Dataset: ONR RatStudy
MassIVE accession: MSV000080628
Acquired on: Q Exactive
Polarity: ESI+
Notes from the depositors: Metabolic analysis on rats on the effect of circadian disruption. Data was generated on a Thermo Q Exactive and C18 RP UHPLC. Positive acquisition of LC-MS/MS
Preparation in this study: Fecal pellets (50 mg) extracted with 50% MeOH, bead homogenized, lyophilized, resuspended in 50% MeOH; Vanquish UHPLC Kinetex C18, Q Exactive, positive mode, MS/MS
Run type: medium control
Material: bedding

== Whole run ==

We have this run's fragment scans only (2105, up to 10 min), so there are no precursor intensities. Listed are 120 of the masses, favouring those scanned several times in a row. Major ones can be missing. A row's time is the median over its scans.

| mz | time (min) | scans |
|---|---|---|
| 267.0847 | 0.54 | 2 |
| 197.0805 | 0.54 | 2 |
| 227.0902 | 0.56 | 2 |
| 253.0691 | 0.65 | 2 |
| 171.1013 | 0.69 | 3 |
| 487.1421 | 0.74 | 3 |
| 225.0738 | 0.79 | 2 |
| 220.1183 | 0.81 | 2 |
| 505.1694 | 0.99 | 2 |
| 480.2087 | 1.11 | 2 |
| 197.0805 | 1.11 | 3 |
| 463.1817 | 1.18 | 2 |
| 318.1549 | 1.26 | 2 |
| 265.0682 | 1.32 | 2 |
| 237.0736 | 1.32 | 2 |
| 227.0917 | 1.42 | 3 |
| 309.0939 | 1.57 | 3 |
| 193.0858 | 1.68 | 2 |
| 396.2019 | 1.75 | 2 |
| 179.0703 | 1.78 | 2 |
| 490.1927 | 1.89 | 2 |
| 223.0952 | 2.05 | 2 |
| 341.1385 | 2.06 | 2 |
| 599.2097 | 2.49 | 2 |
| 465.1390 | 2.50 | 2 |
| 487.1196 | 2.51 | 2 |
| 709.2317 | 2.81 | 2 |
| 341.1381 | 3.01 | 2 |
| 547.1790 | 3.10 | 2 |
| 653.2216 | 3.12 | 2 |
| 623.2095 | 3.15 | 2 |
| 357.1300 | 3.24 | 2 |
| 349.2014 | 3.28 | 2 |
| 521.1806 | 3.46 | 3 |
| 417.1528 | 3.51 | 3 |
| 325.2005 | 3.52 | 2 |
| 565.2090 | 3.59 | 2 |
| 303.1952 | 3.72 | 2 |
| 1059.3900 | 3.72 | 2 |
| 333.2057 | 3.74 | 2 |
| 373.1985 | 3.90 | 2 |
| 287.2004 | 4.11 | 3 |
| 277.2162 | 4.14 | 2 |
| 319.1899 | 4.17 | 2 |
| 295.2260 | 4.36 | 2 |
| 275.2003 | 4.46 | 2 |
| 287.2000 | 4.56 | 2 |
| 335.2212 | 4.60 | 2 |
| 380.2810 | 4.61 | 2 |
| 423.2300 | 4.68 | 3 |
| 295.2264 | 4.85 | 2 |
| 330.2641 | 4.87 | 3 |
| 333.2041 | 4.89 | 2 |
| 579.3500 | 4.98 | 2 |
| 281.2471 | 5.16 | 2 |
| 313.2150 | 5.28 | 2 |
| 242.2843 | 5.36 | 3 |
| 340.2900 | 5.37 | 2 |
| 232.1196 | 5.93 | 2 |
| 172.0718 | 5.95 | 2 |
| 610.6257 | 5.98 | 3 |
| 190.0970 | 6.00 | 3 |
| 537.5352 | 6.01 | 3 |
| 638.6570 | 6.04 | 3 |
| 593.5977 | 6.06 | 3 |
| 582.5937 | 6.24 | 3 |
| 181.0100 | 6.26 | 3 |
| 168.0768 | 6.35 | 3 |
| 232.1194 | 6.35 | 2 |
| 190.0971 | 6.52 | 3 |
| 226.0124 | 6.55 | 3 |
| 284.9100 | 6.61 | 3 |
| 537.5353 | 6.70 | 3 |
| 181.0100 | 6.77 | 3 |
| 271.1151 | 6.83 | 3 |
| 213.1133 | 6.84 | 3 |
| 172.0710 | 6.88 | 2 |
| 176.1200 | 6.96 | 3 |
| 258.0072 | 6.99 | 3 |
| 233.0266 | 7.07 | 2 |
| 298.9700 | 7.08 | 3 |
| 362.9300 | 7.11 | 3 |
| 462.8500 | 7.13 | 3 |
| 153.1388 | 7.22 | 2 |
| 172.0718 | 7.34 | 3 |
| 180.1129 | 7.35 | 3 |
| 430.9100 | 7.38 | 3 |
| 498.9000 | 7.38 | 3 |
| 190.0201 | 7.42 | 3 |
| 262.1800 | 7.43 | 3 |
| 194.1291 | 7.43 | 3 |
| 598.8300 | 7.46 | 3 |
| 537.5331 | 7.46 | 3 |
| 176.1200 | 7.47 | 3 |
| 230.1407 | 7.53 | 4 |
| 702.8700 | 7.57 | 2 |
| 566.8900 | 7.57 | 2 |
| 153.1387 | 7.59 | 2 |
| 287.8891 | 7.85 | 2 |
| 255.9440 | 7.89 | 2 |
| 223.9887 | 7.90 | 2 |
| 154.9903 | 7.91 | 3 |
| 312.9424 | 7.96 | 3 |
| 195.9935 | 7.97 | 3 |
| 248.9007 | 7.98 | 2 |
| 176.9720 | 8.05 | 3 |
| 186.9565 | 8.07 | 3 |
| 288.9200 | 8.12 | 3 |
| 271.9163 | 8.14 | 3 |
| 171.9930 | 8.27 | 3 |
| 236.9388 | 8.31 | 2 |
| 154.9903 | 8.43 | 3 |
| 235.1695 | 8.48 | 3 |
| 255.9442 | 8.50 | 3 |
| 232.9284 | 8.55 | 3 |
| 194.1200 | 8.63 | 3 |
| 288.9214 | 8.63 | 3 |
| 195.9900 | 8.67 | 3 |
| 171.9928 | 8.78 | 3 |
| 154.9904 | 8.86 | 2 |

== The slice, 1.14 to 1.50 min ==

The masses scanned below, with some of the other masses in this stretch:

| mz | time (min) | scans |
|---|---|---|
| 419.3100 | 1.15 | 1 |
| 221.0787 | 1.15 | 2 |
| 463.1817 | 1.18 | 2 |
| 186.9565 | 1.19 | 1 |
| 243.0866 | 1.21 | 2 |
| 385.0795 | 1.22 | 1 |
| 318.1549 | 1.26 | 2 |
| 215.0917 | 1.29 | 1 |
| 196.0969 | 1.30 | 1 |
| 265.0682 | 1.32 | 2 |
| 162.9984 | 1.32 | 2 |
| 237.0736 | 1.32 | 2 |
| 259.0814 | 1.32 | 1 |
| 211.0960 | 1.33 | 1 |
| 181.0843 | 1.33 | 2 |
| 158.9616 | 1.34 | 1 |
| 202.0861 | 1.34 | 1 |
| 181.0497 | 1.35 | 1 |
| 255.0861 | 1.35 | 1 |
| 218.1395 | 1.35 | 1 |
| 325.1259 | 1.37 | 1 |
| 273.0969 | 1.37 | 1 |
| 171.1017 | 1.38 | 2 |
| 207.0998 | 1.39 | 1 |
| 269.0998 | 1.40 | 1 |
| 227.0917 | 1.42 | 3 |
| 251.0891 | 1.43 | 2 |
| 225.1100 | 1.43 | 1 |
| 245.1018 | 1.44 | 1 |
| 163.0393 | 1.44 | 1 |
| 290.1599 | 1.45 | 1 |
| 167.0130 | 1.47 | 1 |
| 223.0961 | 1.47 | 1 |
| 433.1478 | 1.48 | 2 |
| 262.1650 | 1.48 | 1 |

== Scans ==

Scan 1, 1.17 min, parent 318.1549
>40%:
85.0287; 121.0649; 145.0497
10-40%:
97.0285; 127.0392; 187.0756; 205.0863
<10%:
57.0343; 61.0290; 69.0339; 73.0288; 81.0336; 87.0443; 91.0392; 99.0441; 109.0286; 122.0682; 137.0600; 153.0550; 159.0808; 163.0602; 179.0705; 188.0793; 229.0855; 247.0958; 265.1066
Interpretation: C14H20O7, seen as [M+NH4]+. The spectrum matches Salidroside, OCC1OC(OCCc2ccc(O)cc2)C(O)C(O)C1O (MSI level 2). Alternative with the same formula: 2-[4-(2-hydroxyethyl)phenoxy]-6-(hydroxymethyl)oxane-3,4,5-triol (OCCc1ccc(OC2OC(CO)C(O)C(O)C2O)cc1).
Peak assignments:
  57.0343: C3H5O+
  61.0290: C2H5O2+
  69.0339: C4H5O+
  73.0288: C3H5O2+
  81.0336: C5H5O+
  85.0287: C4H5O2+
  87.0443: C4H7O2+
  91.0392: C3H7O3+
  97.0285: C5H5O2+
  99.0441: C5H7O2+
  109.0286: C6H5O2+
  121.0649: C8H9O+
  127.0392: C6H7O3+
  145.0497: C6H9O4+
  159.0808: C11H11O+
  163.0602: C6H11O5+
  187.0756: C12H11O2+
  205.0863: C12H13O3+
  229.0855: C14H13O3+
  247.0958: C14H15O4+

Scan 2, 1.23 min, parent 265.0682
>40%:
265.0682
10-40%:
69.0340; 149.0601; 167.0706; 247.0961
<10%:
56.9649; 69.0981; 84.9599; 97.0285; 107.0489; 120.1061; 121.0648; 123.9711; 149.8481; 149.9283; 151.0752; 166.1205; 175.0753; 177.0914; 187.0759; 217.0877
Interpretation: Composition C11H14NaO6+; not identified further. Another ion of the same compound would help confirm this. Confidence 0.96.
Peak assignments:
  69.0340: C4H5O+
  97.0285: C5H5O2+
  107.0489: C7H7O+
  121.0648: C8H9O+
  149.0601: C9H9O2+
  151.0752: C9H11O2+
  167.0706: C9H11O3+
  265.0682: precursor

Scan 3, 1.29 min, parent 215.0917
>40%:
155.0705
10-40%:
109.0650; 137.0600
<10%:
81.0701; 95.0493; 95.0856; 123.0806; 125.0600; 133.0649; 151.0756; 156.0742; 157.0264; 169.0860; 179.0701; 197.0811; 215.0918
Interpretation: Likely formula C10H14O5 ([M+H]+, ion C10H15O5+). Confidence 0.98.
Peak assignments:
  81.0701: C6H9+
  109.0650: C7H9O+
  123.0806: C8H11O+
  137.0600: C8H9O2+
  151.0756: C9H11O2+
  155.0705: C8H11O3+
  197.0811: C10H13O4+
  215.0918: precursor

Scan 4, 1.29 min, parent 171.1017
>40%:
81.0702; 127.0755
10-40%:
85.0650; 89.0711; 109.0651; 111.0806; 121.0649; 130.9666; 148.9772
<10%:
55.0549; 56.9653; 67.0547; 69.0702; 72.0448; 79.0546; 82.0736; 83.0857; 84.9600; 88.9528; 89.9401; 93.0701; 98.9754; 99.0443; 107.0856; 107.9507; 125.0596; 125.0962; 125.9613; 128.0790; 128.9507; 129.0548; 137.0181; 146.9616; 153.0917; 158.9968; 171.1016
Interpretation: Likely formula C9H14O3 ([M+H]+, ion C9H15O3+). Confidence 0.79.
Peak assignments:
  67.0547: C5H7+
  79.0546: C6H7+
  81.0702: C6H9+
  85.0650: C5H9O+
  93.0701: C7H9+
  107.0856: C8H11+
  109.0651: C7H9O+
  111.0806: C7H11O+
  121.0649: C8H9O+
  125.0962: C8H13O+
  127.0755: C7H11O2+
  129.0548: C6H9O3+
  153.0917: C9H13O2+
  171.1016: precursor

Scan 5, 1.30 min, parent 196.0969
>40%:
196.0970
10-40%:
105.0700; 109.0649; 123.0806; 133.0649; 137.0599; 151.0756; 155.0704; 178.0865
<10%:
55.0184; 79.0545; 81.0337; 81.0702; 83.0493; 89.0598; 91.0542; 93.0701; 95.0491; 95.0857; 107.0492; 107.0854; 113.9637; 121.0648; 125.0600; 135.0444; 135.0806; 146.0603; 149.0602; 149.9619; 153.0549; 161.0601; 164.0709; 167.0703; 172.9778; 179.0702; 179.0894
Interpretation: Composition C10H14NO3+; not identified further. Confidence 0.93.
Peak assignments:
  55.0184: C3H3O+
  79.0545: C6H7+
  81.0337: C5H5O+
  81.0702: C6H9+
  83.0493: C5H7O+
  89.0598: C4H9O2+
  91.0542: C7H7+
  93.0701: C7H9+
  95.0491: C6H7O+
  95.0857: C7H11+
  105.0700: C8H9+
  107.0492: C7H7O+
  107.0854: C8H11+
  109.0649: C7H9O+
  121.0648: C8H9O+
  123.0806: C8H11O+
  125.0600: C7H9O2+
  133.0649: C9H9O+
  135.0444: C8H7O2+
  135.0806: C9H11O+
  137.0599: C8H9O2+
  146.0603: C9H8NO+
  149.0602: C9H9O2+
  151.0756: C9H11O2+
  153.0549: C8H9O3+
  155.0704: C8H11O3+
  161.0601: C10H9O2+
  164.0709: C9H10NO2+
  167.0703: C9H11O3+
  178.0865: C10H12NO2+
  179.0702: C10H11O3+
  196.0970: precursor

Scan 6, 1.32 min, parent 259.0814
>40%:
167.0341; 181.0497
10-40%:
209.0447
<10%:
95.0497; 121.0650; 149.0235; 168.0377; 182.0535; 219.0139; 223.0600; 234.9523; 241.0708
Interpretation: Likely formula C11H14O7 ([M+H]+, ion C11H15O7+). Confidence 0.97.
Peak assignments:
  149.0235: C8H5O3+
  167.0341: C8H7O4+
  181.0497: C9H9O4+
  209.0447: C10H9O5+
  223.0600: C11H11O5+

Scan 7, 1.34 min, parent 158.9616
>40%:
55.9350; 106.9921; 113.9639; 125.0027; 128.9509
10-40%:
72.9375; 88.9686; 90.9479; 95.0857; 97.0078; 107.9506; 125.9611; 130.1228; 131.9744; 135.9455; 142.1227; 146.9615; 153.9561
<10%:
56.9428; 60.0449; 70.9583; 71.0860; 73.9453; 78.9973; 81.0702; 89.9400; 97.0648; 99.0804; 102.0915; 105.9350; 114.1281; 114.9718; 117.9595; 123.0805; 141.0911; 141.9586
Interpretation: Likely salt cluster ion. Confidence 0.80.

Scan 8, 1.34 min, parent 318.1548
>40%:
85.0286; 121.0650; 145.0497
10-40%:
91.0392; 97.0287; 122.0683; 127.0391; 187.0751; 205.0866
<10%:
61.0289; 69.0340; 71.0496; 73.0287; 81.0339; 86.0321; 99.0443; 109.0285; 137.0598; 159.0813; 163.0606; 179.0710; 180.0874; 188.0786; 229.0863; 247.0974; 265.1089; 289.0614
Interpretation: Salidroside, C14H20O7, [M+NH4]+, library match (level 2). SMILES OCC1OC(OCCc2ccc(O)cc2)C(O)C(O)C1O The spectrum does not separate it from 2-[4-(2-hydroxyethyl)phenoxy]-6-(hydroxymethyl)oxane-3,4,5-triol (OCCc1ccc(OC2OC(CO)C(O)C(O)C2O)cc1). (Organooxygen compounds).
Peak assignments:
  61.0289: C2H5O2+
  69.0340: C4H5O+
  71.0496: C4H7O+
  73.0287: C3H5O2+
  81.0339: C5H5O+
  85.0286: C4H5O2+
  91.0392: C3H7O3+
  97.0287: C5H5O2+
  99.0443: C5H7O2+
  109.0285: C6H5O2+
  121.0650: C8H9O+
  127.0391: C6H7O3+
  145.0497: C6H9O4+
  159.0813: C11H11O+
  163.0606: C6H11O5+
  187.0751: C12H11O2+
  205.0866: C12H13O3+
  229.0863: C14H13O3+
  247.0974: C14H15O4+

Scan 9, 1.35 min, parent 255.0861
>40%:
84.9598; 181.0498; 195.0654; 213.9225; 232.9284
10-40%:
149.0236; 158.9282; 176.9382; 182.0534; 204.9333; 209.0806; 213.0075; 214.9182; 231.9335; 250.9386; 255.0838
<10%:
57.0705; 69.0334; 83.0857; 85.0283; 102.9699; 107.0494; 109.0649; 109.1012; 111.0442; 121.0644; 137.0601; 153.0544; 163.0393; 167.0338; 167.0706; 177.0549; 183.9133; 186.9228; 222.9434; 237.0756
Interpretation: Likely formula C12H14O6 ([M+H]+, ion C12H15O6+). Some main peaks are unassigned, so the spectrum may be mixed.

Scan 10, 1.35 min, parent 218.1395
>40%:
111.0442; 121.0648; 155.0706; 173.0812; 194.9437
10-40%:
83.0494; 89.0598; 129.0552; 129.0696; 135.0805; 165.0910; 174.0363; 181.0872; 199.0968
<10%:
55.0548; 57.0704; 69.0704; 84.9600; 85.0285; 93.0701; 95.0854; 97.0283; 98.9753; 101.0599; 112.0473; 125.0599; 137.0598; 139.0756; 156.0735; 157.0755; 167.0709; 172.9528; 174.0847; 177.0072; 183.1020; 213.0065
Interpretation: Likely formula C10H16O4 ([M+NH4]+, ion C10H20NO4+). Confidence 0.90.
Peak assignments:
  55.0548: C4H7+
  57.0704: C4H9+
  69.0704: C5H9+
  83.0494: C5H7O+
  85.0285: C4H5O2+
  89.0598: C4H9O2+
  93.0701: C7H9+
  95.0854: C7H11+
  97.0283: C5H5O2+
  101.0599: C5H9O2+
  111.0442: C6H7O2+
  121.0648: C8H9O+
  125.0599: C7H9O2+
  129.0552: C6H9O3+
  129.0696: C10H9+
  135.0805: C9H11O+
  137.0598: C8H9O2+
  139.0756: C8H11O2+
  155.0706: C8H11O3+
  165.0910: C10H13O2+
  173.0812: C8H13O4+
  183.1020: C10H15O3+

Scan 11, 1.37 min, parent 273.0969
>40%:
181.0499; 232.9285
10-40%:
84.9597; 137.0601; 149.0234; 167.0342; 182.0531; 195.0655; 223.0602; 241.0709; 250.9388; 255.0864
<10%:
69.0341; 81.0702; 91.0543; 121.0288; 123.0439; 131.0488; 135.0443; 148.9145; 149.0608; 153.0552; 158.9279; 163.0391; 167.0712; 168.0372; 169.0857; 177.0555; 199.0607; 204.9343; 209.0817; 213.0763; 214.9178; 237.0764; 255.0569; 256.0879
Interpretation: Likely formula C12H16O7 ([M+H]+, ion C12H17O7+). Confidence 0.97.
Peak assignments:
  135.0443: C8H7O2+
  137.0601: C8H9O2+
  149.0234: C8H5O3+
  163.0391: C9H7O3+
  167.0342: C8H7O4+
  181.0499: C9H9O4+
  195.0655: C10H11O4+
  213.0763: C10H13O5+
  223.0602: C11H11O5+
  241.0709: C11H13O6+
  255.0864: C12H15O6+

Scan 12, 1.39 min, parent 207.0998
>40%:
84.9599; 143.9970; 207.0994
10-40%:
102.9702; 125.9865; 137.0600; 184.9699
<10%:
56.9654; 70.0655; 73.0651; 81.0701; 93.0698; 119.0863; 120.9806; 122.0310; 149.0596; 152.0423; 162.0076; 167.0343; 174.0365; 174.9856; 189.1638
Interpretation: Low-mass fragments fit 73.0651 C4H9O+, 70.0655 C4H8N+. Formula: undetermined. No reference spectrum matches.

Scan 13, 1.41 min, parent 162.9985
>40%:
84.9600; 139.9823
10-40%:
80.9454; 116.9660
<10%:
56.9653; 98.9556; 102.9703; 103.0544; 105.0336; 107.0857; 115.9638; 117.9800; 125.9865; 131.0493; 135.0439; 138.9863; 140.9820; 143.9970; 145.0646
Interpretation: Likely inorganic or metal-containing ion. Confidence 0.80.

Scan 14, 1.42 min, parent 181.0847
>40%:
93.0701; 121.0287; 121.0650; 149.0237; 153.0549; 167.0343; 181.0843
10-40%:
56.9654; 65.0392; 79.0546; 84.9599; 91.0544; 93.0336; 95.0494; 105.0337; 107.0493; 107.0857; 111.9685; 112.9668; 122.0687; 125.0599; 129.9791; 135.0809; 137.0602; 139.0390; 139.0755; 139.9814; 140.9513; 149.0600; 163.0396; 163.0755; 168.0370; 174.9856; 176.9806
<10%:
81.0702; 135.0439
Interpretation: Precursor loses C3H6 to 139.0390. Low-mass fragments fit 135.0809 C9H11O+, 107.0857 C8H11+, 93.0701 C7H9+, 91.0544 C7H7+, 81.0702 C6H9+, 79.0546 C6H7+, 65.0392 C5H5+. Commonly read as 91.0544 (benzyl or tropylium), though other structures fit. Formula: undetermined. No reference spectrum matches.

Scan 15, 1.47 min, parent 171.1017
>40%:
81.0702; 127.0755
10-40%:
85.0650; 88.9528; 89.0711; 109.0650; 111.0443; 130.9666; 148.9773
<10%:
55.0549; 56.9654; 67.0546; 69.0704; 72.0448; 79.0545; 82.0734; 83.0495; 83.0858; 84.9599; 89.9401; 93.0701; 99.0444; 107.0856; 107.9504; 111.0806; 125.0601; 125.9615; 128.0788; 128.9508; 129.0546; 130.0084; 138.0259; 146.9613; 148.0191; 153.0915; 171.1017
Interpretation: Likely formula C9H14O3 ([M+H]+, ion C9H15O3+). Confidence 0.78.
Peak assignments:
  67.0546: C5H7+
  69.0704: C5H9+
  79.0545: C6H7+
  81.0702: C6H9+
  83.0858: C6H11+
  85.0650: C5H9O+
  93.0701: C7H9+
  99.0444: C5H7O2+
  107.0856: C8H11+
  109.0650: C7H9O+
  111.0443: C6H7O2+
  111.0806: C7H11O+
  127.0755: C7H11O2+
  129.0546: C6H9O3+
  153.0915: C9H13O2+
  171.1017: precursor

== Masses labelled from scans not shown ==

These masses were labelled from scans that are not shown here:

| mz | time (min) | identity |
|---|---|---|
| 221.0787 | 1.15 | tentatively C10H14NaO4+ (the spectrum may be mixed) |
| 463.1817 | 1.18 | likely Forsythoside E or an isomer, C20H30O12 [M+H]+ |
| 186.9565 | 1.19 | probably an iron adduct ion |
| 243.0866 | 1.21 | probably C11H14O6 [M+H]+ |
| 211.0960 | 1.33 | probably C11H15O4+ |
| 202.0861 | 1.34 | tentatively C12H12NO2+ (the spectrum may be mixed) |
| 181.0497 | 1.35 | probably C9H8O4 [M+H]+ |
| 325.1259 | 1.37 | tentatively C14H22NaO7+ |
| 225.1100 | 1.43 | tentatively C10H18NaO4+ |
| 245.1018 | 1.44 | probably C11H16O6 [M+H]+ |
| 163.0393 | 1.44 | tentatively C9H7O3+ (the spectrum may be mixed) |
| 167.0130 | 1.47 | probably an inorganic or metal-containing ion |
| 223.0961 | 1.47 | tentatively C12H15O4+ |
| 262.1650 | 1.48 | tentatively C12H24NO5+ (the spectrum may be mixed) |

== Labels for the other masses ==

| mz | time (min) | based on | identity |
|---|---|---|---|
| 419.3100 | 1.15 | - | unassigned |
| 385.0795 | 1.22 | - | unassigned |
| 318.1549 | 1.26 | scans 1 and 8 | putatively Salidroside or an isomer, C14H20O7 [M+NH4]+ |
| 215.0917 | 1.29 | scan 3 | probably C10H14O5 [M+H]+ |
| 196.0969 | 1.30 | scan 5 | C10H14NO3+ |
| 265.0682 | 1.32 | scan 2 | probably C11H14NaO6+ |
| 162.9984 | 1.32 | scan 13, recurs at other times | probably an inorganic or metal-containing ion (perhaps background, or a peak's tail) |
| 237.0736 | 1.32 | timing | probably [M+Na]+ of the molecule that gives 215.0917 (C10H14O5) |
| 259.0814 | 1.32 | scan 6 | probably C11H14O7 [M+H]+ |
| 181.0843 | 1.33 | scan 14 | unassigned |
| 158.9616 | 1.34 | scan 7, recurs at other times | probably a salt cluster ion (perhaps background, or a peak's tail) |
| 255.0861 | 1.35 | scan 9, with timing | probably [M+H-H2O]+ of the molecule that gives 273.0969 (C12H16O7) |
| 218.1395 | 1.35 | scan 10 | probably C10H16O4 [M+NH4]+ |
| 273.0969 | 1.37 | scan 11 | probably C12H16O7 [M+H]+ |
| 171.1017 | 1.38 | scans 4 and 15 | probably C9H14O3 [M+H]+ |
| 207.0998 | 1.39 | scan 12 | unassigned |
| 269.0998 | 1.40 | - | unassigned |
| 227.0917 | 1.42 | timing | probably [M+H-H2O]+ of the molecule that gives 245.1018 (C11H16O6) |
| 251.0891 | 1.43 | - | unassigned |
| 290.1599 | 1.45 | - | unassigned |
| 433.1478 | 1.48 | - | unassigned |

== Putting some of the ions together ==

- At 1.29 min, 2 masses probably come from one molecule, C10H14O5: 215.0917 [M+H]+ and 237.0736 [M+Na]+.
- At 1.37 min, 2 masses probably come from one molecule, C12H16O7: 273.0969 [M+H]+ and 255.0861 [M+H-H2O]+.
- At 1.44 min, 2 masses probably come from one molecule, C11H16O6: 245.1018 [M+H]+ and 227.0917 [M+H-H2O]+.